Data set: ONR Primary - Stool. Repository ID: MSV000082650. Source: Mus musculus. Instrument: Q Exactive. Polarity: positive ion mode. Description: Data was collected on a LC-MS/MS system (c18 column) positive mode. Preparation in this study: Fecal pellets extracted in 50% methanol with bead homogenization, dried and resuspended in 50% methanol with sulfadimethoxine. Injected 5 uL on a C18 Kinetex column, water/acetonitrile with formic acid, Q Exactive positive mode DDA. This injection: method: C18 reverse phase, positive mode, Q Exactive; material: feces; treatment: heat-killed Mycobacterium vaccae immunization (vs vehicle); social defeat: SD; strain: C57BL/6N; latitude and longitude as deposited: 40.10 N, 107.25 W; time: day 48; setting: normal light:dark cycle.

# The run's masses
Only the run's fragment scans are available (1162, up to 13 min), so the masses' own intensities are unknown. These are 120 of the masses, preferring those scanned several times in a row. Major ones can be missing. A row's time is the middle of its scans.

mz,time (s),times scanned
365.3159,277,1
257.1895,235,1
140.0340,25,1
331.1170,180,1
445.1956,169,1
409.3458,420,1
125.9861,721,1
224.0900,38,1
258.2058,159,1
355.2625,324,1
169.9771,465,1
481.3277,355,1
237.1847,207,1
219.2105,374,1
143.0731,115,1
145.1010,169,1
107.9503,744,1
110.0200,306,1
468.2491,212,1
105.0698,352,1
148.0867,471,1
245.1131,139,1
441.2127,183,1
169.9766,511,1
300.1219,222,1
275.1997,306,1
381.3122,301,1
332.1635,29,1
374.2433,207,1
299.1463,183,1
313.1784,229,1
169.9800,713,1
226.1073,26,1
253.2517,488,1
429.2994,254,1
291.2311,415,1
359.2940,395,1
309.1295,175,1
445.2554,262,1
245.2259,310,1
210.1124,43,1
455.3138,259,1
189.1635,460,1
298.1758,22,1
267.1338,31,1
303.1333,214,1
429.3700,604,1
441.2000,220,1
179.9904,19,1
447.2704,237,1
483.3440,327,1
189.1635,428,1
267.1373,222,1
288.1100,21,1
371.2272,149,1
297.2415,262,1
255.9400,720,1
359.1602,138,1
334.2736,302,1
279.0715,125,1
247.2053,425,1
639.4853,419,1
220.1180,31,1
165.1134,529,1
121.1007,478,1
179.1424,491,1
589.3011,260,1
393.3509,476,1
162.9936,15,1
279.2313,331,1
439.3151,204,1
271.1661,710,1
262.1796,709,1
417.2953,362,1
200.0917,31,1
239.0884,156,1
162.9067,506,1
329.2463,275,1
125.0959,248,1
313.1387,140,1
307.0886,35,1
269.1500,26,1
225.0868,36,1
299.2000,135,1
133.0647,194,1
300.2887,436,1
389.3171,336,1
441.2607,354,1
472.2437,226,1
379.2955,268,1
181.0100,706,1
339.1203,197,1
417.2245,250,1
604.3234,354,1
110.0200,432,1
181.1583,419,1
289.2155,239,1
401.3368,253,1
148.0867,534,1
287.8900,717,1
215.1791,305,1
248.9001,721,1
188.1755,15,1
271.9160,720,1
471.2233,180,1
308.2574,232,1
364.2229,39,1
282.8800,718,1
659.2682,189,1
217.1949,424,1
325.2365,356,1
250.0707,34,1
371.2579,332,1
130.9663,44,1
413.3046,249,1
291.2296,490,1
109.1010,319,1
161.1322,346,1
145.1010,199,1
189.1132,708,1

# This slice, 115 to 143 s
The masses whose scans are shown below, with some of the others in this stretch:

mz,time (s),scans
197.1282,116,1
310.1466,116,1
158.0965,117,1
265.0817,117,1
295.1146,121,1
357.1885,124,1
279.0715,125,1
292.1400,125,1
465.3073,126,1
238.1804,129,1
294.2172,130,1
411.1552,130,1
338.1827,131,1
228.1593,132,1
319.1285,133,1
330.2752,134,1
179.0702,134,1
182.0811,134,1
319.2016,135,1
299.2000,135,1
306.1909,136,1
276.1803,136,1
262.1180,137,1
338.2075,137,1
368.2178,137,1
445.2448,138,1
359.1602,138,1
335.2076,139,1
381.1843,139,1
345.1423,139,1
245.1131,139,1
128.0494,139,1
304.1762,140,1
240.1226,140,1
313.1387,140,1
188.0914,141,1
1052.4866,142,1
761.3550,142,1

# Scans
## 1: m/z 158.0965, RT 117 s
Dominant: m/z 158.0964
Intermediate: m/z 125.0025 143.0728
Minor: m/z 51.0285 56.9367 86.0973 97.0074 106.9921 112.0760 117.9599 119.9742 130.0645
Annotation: The ion is C11H12N+. Estimated probability 0.95.

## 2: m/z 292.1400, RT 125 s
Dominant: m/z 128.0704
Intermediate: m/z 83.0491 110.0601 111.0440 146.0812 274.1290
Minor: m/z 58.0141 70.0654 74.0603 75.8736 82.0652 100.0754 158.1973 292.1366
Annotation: Assigned product ions: 274.1290 C13H16N5O2+, 146.0812 C6H12NO3+, 128.0704 C6H10NO2+, 111.0440 C6H7O2+, 110.0601 C6H8NO+, 83.0491 C5H7O+. C13H18N5O3+ fits the precursor's mass; [M+H]+ of C13H17N5O3. Structure not assigned.

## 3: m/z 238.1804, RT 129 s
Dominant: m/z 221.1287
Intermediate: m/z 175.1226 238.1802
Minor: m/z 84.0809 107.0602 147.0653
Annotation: Small ions: 84.0809 C5H10N+. No formula scored well. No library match.

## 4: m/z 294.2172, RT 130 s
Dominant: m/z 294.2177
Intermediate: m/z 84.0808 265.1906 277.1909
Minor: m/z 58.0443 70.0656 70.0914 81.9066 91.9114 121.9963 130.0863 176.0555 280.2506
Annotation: Assigned product ions: 277.1909 C16H25N2O2+, 265.1906 C15H25N2O2+, 130.0863 C6H12NO2+, 84.0808 C5H10N+, 70.0656 C4H8N+. Tentative composition C16H28N3O2+. Estimated probability 0.87.

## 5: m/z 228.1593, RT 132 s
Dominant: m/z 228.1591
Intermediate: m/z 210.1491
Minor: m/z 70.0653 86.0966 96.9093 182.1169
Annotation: Assigned ions: 210.1491 C12H20NO2+, 86.0966 C5H12N+, 70.0653 C4H8N+. The ion is C12H22NO3+. Estimated probability 0.98.

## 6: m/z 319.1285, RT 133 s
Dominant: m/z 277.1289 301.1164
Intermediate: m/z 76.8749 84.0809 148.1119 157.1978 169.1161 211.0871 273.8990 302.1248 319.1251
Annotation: Small ions: 148.1119 C10H14N+, 84.0809 C5H10N+. No formula scored well. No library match.

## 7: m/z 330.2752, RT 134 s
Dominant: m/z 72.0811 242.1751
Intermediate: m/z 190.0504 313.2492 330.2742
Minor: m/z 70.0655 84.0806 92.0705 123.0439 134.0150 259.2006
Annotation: Fragments: 313.2492 C17H33N2O3+, 259.2006 C13H27N2O3+, 242.1751 C13H24NO3+, 123.0439 C7H7O2+, 84.0806 C5H10N+, 72.0811 C4H10N+. Ion C17H36N3O3+, likely [M+H]+ of C17H35N3O3; structure open. Estimated probability 0.96.
Structure candidates for C17H35N3O3 [M+H]+, most likely first:
  14% NCCCCNCCCNC(=O)CCCCCCCCC(=O)O (in silico)
  7% NCCCNCCCCNC(=O)CCCCCCCCC(=O)O (in silico)
  79% none of these

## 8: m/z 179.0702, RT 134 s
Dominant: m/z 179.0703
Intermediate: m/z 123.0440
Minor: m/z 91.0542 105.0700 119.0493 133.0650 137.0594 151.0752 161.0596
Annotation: Fragment formulas: 161.0596 C10H9O2+, 151.0752 C9H11O2+, 137.0594 C8H9O2+, 133.0650 C9H9O+, 123.0440 C7H7O2+, 105.0700 C8H9+. Level 3: related to the [M+H]+ ion of a known compound, O=C1CCc2ccc(O)cc2O1, with +CH2 (+14.0157 Da). That gives C10H10O3 ([M+H]+). The formula is firmer than the structure.

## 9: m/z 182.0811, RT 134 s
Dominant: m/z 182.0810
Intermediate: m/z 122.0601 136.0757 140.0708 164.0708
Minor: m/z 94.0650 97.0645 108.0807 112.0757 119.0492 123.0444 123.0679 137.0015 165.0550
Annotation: Fragment formulas: 164.0708 C9H10NO2+, 136.0757 C8H10NO+. Ion C9H12NO3+, likely [M+H]+ of C9H11NO3; structure open. Estimated probability 0.93.

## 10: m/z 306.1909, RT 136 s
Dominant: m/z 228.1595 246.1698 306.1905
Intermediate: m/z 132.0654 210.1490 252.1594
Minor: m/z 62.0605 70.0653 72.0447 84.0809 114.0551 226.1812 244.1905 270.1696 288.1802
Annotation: Assigned ions: 246.1698 C12H24NO4+, 228.1595 C12H22NO3+, 210.1490 C12H20NO2+. Ion C14H28NO6+, likely [M+H]+ of C14H27NO6; structure open. Estimated probability 0.99.

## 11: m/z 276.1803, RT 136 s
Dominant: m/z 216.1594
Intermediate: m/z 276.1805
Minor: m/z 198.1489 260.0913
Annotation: Fragments: 216.1594 C11H22NO3+, 198.1489 C11H20NO2+. Ion C13H26NO5+, likely [M+H]+ of C13H25NO5; structure open. Estimated probability 0.95.

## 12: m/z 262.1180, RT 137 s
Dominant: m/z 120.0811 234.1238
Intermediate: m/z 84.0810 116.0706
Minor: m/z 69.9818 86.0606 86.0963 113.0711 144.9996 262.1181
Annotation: Assigned ions: 234.1238 C12H16N3O2+, 120.0811 C8H10N+, 116.0706 C5H10NO2+, 113.0711 C5H9N2O+, 86.0606 C4H8NO+, 84.0810 C5H10N+. The ion is C13H16N3O3+. Estimated probability 0.98.

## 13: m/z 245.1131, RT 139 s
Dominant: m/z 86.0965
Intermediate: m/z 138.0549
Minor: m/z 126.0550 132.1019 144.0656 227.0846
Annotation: Candidate ion formulas, none certain: C10H17N2O5+, score 0.84. If right, neutral C10H16N2O5, [M+H]+. If C10H17N2O5+: assigned ions: 138.0549 C7H8NO2+, 132.1019 C6H14NO2+, 126.0550 C6H8NO2+, 86.0965 C5H12N+. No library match.

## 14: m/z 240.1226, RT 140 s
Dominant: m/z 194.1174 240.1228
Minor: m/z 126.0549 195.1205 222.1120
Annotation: Ion C12H18NO4+, likely [M+H]+ of C12H17NO4; structure open. Estimated probability 1.00.

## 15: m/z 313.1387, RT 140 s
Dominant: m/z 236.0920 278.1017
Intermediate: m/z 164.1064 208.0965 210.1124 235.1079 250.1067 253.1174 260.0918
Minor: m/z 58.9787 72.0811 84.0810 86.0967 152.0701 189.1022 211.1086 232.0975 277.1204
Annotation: Assigned product ions: 278.1017 C14H16NO5+, 236.0920 C12H14NO4+, 208.0965 C11H14NO3+. The ion is C14H21N2O6+. Estimated probability 0.99. Likely class: Carboxylic acids and derivatives.

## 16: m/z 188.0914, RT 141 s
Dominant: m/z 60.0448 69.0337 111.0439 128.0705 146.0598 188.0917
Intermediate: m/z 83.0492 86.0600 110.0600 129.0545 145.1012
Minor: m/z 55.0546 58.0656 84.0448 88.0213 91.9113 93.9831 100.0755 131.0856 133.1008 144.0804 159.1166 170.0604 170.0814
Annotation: The ion is C8H14NO4+. Estimated probability 1.00.

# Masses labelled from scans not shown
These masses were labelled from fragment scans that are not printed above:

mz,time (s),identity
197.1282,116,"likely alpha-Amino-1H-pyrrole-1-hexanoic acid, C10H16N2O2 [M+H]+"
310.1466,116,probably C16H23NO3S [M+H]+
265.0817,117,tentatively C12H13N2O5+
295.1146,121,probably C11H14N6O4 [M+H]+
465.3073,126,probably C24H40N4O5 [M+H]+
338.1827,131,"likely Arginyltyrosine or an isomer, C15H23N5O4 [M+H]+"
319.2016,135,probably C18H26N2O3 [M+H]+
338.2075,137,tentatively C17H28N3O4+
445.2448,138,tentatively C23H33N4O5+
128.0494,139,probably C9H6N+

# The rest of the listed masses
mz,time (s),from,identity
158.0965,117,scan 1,C11H12N+
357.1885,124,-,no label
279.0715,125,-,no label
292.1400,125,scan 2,probably C13H17N5O3 [M+H]+
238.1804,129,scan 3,no label
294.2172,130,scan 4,tentatively C16H28N3O2+
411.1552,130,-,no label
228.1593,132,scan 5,C12H22NO3+
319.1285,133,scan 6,no label
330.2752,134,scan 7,probably C17H35N3O3 [M+H]+
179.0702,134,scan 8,probably C10H10O3 [M+H]+
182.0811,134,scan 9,probably C9H11NO3 [M+H]+
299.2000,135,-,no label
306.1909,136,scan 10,probably C14H27NO6 [M+H]+
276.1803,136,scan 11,probably C13H25NO5 [M+H]+
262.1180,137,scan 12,C13H16N3O3+
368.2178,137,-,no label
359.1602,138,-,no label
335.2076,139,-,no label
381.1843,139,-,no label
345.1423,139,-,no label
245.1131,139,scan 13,no label
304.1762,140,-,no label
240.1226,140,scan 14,probably C12H17NO4 [M+H]+
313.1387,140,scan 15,C14H21N2O6+
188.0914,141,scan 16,C8H14NO4+
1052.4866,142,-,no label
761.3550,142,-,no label